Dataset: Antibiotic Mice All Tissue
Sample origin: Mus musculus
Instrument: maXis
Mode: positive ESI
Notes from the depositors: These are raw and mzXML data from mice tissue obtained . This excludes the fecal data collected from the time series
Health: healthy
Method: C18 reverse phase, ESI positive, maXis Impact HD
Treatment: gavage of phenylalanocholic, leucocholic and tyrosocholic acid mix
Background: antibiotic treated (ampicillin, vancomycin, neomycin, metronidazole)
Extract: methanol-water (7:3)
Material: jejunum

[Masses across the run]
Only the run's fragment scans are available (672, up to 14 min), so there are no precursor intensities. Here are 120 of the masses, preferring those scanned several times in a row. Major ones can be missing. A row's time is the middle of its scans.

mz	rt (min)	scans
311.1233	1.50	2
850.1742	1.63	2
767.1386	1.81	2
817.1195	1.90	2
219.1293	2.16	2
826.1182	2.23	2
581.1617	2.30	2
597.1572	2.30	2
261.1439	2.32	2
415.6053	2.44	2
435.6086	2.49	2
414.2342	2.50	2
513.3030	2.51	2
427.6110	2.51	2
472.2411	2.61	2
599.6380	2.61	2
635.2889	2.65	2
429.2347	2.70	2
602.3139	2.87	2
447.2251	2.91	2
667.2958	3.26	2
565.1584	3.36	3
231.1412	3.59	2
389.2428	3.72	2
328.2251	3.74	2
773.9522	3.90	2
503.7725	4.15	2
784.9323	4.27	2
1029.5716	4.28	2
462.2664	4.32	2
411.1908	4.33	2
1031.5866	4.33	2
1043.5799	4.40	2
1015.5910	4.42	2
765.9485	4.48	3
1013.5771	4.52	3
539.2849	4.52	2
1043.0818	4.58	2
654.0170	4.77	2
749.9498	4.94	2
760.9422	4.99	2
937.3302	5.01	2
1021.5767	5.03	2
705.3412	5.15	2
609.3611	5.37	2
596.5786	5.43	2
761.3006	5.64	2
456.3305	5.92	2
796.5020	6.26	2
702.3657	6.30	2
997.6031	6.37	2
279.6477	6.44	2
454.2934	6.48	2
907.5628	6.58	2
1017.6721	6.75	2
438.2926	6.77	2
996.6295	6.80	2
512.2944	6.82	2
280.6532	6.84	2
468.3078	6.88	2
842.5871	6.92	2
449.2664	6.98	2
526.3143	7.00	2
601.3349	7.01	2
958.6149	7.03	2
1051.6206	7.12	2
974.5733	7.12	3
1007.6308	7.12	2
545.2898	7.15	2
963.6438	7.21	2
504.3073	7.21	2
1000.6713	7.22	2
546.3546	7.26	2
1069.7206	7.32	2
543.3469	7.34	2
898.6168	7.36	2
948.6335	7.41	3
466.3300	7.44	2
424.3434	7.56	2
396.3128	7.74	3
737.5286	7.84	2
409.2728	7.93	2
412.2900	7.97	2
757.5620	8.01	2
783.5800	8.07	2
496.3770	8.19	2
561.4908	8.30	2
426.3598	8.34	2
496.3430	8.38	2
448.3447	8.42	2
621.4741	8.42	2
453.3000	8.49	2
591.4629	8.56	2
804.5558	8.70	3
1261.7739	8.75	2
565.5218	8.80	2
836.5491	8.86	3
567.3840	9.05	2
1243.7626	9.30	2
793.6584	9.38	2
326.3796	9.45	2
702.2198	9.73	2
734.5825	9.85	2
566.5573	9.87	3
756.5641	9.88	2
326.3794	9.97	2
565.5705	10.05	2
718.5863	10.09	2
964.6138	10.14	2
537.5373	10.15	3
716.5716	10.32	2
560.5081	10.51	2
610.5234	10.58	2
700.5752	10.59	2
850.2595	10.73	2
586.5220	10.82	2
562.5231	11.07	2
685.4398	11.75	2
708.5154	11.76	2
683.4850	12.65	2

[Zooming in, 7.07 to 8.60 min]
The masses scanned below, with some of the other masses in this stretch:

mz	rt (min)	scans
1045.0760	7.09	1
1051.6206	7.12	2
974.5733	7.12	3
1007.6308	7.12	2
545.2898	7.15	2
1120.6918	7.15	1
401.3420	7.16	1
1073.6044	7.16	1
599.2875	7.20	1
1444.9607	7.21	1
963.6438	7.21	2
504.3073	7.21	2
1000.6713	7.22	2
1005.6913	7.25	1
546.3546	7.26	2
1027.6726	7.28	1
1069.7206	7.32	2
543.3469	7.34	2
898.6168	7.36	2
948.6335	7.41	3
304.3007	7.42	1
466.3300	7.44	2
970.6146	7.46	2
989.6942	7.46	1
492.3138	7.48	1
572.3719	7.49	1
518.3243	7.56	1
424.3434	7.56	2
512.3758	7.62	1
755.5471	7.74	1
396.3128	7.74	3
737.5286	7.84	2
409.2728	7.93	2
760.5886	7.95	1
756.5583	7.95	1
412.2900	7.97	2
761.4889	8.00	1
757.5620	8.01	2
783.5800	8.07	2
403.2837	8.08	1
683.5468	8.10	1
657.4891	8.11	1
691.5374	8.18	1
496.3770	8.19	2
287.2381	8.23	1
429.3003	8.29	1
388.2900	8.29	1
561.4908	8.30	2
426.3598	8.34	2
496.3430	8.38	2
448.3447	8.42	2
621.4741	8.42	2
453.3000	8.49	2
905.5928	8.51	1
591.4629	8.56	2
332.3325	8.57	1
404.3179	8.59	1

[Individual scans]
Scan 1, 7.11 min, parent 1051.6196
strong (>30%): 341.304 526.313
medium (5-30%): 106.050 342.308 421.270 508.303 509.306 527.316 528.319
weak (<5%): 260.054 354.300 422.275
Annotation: Ion formula C48H97N2O18P2+; adduct and structure open. Much of the strong signal is not assigned to this ion.

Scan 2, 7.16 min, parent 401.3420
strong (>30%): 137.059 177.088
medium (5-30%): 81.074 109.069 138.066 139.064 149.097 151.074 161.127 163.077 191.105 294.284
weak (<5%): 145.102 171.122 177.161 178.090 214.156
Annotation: Ion formula C27H45O2+; adduct and structure open. Confidence 0.99. Class: Prenol lipids.
Fragment ions:
- 137.059 C8H9O2+
- 145.102 C11H13+
- 149.097 C10H13O+
- 151.074 C9H11O2+
- 163.077 C10H11O2+
- 191.105 C12H15O2+

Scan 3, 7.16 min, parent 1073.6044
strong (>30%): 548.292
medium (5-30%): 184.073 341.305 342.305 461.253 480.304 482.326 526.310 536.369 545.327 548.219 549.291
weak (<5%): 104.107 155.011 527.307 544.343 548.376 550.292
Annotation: Ion formula probably C48H96N2NaO18P2+. This scan alone may not settle the call. Much of the strong signal is not assigned to this ion.

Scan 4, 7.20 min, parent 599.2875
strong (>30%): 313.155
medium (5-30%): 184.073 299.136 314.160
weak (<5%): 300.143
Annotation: Likely formula C34H38N4O6 ([M+H]+, ion C34H39N4O6+). Confidence 0.91. Class: Tetrapyrroles and derivatives.
Ranked candidates for C34H38N4O6 [M+H]+:
- C=CC1=C(C)C(=Cc2[nH]c(Cc3[nH]c(C=C4NC(=O)C(C)=C4C=C)c(C)c3CCC(=O)O)c(CCC(=O)OC)c2C)NC1=O (0.21)
- C=CC1=C(C)C(=Cc2[nH]c(Cc3[nH]c(C=C4NC(=O)C(C)=C4C=C)c(C)c3CCC(=O)OC)c(CCC(=O)O)c2C)NC1=O (0.07)
- C=CC1=C(C)C(=O)NC1=Cc1[nH]c(Cc2[nH]c(C=C3NC(=O)C(C)=C3C=C)c(C)c2CCC(=O)OC)c(CCC(=O)O)c1C (0.07)
- COc1cc(-c2ccc(N(C)CCN(C)c3ccc(-c4cc(OC)c(C(C)=O)c(OC)c4)nc3)cn2)cc(OC)c1C(C)=O (0.06)
- C=CC1=C(C)C(=Cc2[nH]c(Cc3[nH]c(C=C4NC(=O)C(C=C)=C4C)c(C)c3CCC(=O)OC)c(CCC(=O)O)c2C)NC1=O (0.04)
- other (0.55)

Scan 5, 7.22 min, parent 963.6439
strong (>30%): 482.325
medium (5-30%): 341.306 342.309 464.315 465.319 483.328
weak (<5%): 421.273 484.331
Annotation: Ion formula C46H97N2O14P2+; adduct and structure open. Confidence 0.95. Class: Glycerophospholipids.

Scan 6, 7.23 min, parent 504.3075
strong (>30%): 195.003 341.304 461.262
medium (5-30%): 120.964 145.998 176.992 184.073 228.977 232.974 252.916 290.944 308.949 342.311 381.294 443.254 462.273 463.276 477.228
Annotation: A weak lead: LPE 18:0, C23H48NO7P, [M+Na]+. Confidence 0.66.
Fragment ions:
- 145.998 C2H6NNaO3P+
- 176.992 C3H7NaO5P+
- 195.003 C3H9NaO6P+
- 341.304 C21H41O3+ (loss of C2H7NNaO4P)
- 381.294 C21H42NaO4+ (loss of C2H6NO3P)
- 443.254 C21H41NaO6P+ (loss of C2H7NO)
- 461.262 C21H43NaO7P+ (loss of C2H5N)

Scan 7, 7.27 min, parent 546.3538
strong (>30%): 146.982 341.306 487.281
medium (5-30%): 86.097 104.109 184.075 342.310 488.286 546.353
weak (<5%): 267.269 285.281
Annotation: Likely the lipid LPC 18:0 (C26H54NO7P, [M+Na]+). Confidence 0.78.
Fragment ions:
- 86.097 C5H12N+
- 104.109 C5H14NO+
- 267.269 C18H35O+
- 285.281 C18H37O2+
- 341.306 C21H41O3+
- 487.281 C23H45NaO7P+ (loss of C3H9N)
- 546.353 precursor

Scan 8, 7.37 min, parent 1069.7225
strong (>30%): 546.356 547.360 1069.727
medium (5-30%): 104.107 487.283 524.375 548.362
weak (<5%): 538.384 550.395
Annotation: Appears at about the same time as scan 7, and together they fit one molecule, C26H54NO7P, as [M+Na]+ there and [2M+Na]+ here. The ion is then C52H108N2NaO14P2+.

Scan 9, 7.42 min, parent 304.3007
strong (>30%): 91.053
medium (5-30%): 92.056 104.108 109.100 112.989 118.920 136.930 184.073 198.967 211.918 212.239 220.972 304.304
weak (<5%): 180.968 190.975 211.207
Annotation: Likely Benzododecinium, CCCCCCCCCCCC[N+](C)(C)Cc1ccccc1 or a close isomer (C21H38N, [M]+). Confidence 0.86. Class: Benzene and substituted derivatives. This scan alone may not settle the call.
Fragment ions:
- 91.053 C7H7+
- 109.100 C8H13+ (loss of C13H25N)
- 212.239 C14H30N+ (loss of C7H8)

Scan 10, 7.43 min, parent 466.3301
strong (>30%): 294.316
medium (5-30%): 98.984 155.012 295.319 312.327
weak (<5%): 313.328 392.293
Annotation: Likely formula C23H48NO6P ([M+H]+, ion C23H49NO6P+). Confidence 0.98. Class: Glycerophospholipids.
Ranked candidates for C23H48NO6P [M+H]+:
- CCCCCCCCC=CCCCCCCCCNCCOP(=O)(O)OCC(O)CO (in silico) (0.09)
- other (0.91)
Fragment ions:
- 98.984 H4O4P+
- 294.316 C20H40N+ (loss of C3H9O6P)
- 312.327 C20H42NO+ (loss of C3H7O5P)
- 392.293 C20H43NO4P+ (loss of C3H6O2)

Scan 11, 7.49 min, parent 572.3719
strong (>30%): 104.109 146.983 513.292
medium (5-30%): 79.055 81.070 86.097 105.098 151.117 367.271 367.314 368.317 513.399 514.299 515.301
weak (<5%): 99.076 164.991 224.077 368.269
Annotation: Likely formula C28H56NO7P ([M+Na]+, ion C28H56NNaO7P+). Confidence 0.95. Class: Glycerophospholipids.
Fragment ions:
- 79.055 C6H7+
- 81.070 C6H9+
- 86.097 C5H12N+
- 104.109 C5H14NO+
- 164.991 C2H7NaO5P+
- 513.292 C25H47NaO7P+ (loss of C3H9N)

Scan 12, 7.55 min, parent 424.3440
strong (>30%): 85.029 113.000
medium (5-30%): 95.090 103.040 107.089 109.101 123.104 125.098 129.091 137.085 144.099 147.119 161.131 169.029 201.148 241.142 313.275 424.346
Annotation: Ion formula C25H46NO4+; adduct and structure open. Confidence 0.92. Class: Fatty Acyls.
Fragment ions:
- 85.029 C4H5O2+
- 103.040 C4H7O3+
- 109.101 C8H13+
- 125.098 C8H13O+
- 129.091 C7H13O2+
- 161.131 C12H17+
- 201.148 C11H21O3+
- 241.142 C13H21O4+ (loss of C12H25N)
- 313.275 C19H37O3+ (loss of C6H9NO)
- 424.346 precursor

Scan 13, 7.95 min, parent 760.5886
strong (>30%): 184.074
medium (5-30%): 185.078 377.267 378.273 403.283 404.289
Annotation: Likely formula C42H82NO8P ([M+H]+, ion C42H83NO8P+). Confidence 0.80. Class: Glycerophospholipids.
Fragment ions:
- 377.267 C23H37O4+
- 378.273 C19H41NO4P+
- 403.283 C25H39O4+

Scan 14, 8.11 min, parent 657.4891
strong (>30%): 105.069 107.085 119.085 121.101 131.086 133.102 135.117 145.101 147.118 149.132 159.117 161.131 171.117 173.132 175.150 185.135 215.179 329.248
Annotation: Ion formula C44H65O4+; adduct and structure open. Confidence 0.95. Class: Fatty Acyls.
Fragment ions:
- 105.069 C8H9+
- 107.085 C8H11+
- 119.085 C9H11+
- 121.101 C9H13+
- 131.086 C10H11+
- 133.102 C10H13+
- 135.117 C10H15+
- 145.101 C11H13+
- 147.118 C11H15+
- 149.132 C11H17+
- 159.117 C12H15+
- 161.131 C12H17+
- 171.117 C13H15+
- 173.132 C13H17+
- 215.179 C16H23+
- 329.248 C22H33O2+

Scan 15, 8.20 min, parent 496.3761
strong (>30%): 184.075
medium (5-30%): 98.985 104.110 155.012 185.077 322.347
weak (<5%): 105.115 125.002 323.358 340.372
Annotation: Ion formula C25H55NO6P+; adduct and structure open. This scan alone may not settle the call.

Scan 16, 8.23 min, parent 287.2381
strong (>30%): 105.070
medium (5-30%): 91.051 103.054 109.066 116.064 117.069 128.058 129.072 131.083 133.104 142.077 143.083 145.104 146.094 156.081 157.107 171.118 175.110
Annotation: Ion formula C20H31O+; adduct and structure open. Confidence 0.97.
Fragment ions:
- 103.054 C8H7+ (loss of C12H24O)
- 105.070 C8H9+ (loss of C12H22O)
- 109.066 C7H9O+ (loss of C13H22)
- 117.069 C9H9+ (loss of C11H22O)
- 171.118 C13H15+ (loss of C7H16O)
- 175.110 C12H15O+ (loss of C8H16)

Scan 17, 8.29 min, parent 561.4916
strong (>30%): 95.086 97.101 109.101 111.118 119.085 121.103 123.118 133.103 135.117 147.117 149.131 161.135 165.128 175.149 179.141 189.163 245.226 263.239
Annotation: Ion formula C36H65O4+; adduct and structure open. Confidence 1.00. Class: Fatty Acyls.
Fragment ions:
- 95.086 C7H11+
- 97.101 C7H13+
- 109.101 C8H13+
- 111.118 C8H15+
- 119.085 C9H11+
- 121.103 C9H13+
- 123.118 C9H15+
- 133.103 C10H13+
- 135.117 C10H15+
- 147.117 C11H15+
- 149.131 C11H17+
- 165.128 C11H17O+
- 175.149 C13H19+
- 179.141 C12H19O+
- 189.163 C14H21+
- 245.226 C18H29+
- 263.239 C18H31O+

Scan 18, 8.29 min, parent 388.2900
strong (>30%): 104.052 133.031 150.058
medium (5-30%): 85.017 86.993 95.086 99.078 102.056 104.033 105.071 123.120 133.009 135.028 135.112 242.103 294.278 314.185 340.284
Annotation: Likely Met-C16:0, CCCCCCCCCCCCCCCC(=O)NC(CCSC)C(=O)O or a close isomer (C21H41NO3S, [M+H]+). Confidence 0.81. Class: Carboxylic acids and derivatives.
Fragment ions:
- 95.086 C7H11+
- 102.056 C4H8NO2+
- 104.033 C3H6NO3+
- 104.052 C4H10NS+
- 105.071 C8H9+
- 133.009 C8H5S+
- 133.031 C5H9O2S+
- 150.058 C5H12NO2S+
- 294.278 C19H36NO+ (loss of C2H6O2S)
- 340.284 C20H38NO3+ (loss of CH4S)

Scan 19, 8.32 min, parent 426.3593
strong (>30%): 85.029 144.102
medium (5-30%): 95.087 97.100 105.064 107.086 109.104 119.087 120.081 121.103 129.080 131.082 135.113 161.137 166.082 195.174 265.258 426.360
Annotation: Ion formula C25H48NO4+; adduct and structure open. Confidence 0.95. Class: Fatty Acyls.
Fragment ions:
- 85.029 C4H5O2+
- 97.100 C7H13+
- 107.086 C8H11+
- 119.087 C9H11+
- 120.081 C8H10N+
- 144.102 C7H14NO2+
- 195.174 C13H23O+
- 426.360 precursor

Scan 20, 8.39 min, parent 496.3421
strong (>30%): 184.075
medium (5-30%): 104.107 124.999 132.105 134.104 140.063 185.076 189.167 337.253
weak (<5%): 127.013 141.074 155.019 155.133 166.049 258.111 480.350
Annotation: Ion formula C24H51NO7P+; adduct and structure open. Confidence 0.99. Class: Glycerophospholipids.
Fragment ions:
- 104.107 C5H14NO+
- 124.999 C2H6O4P+
- 166.049 C8H8NO3+
- 337.253 C17H38O4P+ (loss of C7H13NO3)

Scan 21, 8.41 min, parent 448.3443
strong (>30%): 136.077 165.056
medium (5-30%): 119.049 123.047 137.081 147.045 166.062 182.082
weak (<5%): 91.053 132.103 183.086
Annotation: Ion formula C27H46NO4+; adduct and structure open. Confidence 1.00. Class: Carboxylic acids and derivatives.
Fragment ions:
- 119.049 C8H7O+
- 136.077 C8H10NO+
- 147.045 C9H7O2+
- 165.056 C9H9O3+
- 182.082 C9H12NO3+

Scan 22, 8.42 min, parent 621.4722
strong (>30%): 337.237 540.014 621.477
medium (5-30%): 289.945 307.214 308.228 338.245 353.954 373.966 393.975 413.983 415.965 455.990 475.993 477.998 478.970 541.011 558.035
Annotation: Ion formula probably C35H66NaO7+. This scan alone may not settle the call.

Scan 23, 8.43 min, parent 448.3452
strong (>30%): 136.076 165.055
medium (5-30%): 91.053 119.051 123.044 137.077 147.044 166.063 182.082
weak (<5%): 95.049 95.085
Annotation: Ion formula C27H46NO4+; adduct and structure open. Confidence 1.00. Class: Carboxylic acids and derivatives.
Fragment ions:
- 91.053 C7H7+
- 119.051 C8H7O+
- 123.044 C7H7O2+
- 136.076 C8H10NO+
- 147.044 C9H7O2+
- 165.055 C9H9O3+
- 166.063 C12H8N+
- 182.082 C9H12NO3+

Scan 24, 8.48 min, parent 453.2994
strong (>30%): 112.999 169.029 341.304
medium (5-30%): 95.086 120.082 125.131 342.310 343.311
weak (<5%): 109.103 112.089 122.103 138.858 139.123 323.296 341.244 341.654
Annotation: Ion formula C27H42NaO4+; adduct and structure open. This ion alone may not settle the call. Confidence 0.97.
Fragment ions:
- 95.086 C7H11+
- 125.131 C9H17+

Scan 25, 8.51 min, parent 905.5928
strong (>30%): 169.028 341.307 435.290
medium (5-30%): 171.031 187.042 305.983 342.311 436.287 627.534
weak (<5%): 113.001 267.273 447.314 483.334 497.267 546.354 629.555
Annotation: Ion formula C44H91O14P2+; adduct and structure open. Confidence 0.92.
Fragment ions:
- 341.307 C21H41O3+

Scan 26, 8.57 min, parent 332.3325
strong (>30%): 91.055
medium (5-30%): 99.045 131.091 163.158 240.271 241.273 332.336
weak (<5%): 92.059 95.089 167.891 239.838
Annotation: Likely Benzyl-dimethyl-tetradecylammonium, CCCCCCCCCCCCCC[N+](C)(C)Cc1ccccc1 or a close isomer (C23H42N, [M]+). Confidence 0.81. Class: Benzene and substituted derivatives. This scan alone may not settle the call.
Fragment ions:
- 91.055 C7H7+
- 240.271 C16H34N+ (loss of C7H8)

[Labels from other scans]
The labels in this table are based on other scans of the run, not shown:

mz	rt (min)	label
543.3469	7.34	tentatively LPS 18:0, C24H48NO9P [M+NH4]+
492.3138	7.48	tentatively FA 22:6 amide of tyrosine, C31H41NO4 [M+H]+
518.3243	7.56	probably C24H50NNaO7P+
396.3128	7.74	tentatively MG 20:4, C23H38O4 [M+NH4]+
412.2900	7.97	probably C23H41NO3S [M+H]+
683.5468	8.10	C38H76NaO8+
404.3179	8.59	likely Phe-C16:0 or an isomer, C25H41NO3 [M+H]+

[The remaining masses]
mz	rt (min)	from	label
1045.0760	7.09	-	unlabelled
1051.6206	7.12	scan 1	probably C48H97N2O18P2+ (the spectrum may be mixed)
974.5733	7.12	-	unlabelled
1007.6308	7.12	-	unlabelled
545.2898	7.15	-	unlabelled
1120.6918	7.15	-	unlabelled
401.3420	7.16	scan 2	C27H45O2+
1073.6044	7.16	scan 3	tentatively C48H96N2NaO18P2+ (the spectrum may be mixed)
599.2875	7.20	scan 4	probably C34H38N4O6 [M+H]+
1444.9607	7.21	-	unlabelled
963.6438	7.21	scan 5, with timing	probably [2M+H]+ of the molecule that gives 504.3073 (tentatively LPE 18:0)
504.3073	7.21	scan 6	tentatively LPE 18:0, C23H48NO7P [M+Na]+
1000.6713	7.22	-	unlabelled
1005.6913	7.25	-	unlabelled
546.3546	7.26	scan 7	likely LPC 18:0, C26H54NO7P [M+Na]+
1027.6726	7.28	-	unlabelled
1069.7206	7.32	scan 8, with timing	probably [2M+Na]+ of the molecule that gives 546.3546 (likely LPC 18:0)
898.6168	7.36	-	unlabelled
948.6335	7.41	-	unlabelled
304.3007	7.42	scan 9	likely Benzododecinium or an isomer, C21H38N [M]+, usually a lab contaminant
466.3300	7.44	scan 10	probably C23H48NO6P [M+H]+
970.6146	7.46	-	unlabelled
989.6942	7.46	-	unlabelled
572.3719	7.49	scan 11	probably C28H56NO7P [M+Na]+
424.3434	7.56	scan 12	C25H46NO4+
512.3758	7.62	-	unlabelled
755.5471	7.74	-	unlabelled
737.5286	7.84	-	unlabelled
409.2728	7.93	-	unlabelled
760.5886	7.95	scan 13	probably C42H82NO8P [M+H]+
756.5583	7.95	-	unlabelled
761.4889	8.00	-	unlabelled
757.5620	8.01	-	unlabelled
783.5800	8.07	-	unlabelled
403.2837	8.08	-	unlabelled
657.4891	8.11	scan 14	C44H65O4+
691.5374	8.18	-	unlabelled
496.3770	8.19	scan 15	probably C25H55NO6P+
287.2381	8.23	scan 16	C20H31O+
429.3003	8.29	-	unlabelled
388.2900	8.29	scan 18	likely Met-C16:0 or an isomer, C21H41NO3S [M+H]+
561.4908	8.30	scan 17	C36H65O4+
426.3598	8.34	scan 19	C25H48NO4+
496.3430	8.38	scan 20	C24H51NO7P+
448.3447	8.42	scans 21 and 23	C27H46NO4+
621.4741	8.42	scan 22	tentatively C35H66NaO7+
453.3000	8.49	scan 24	probably C27H42NaO4+
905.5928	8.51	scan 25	C44H91O14P2+
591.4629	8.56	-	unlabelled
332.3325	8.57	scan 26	likely Benzyl-dimethyl-tetradecylammonium or an isomer, C23H42N [M]+, usually a lab contaminant

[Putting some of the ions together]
- At 7.21 min, 2 masses probably come from one molecule, tentatively LPE 18:0 (C23H48NO7P): 504.3073 [M+Na]+ and 963.6438 [2M+H]+.
- At 7.26 min, 2 masses probably come from one molecule, likely LPC 18:0 (C26H54NO7P): 546.3546 [M+Na]+ and 1069.7206 [2M+Na]+.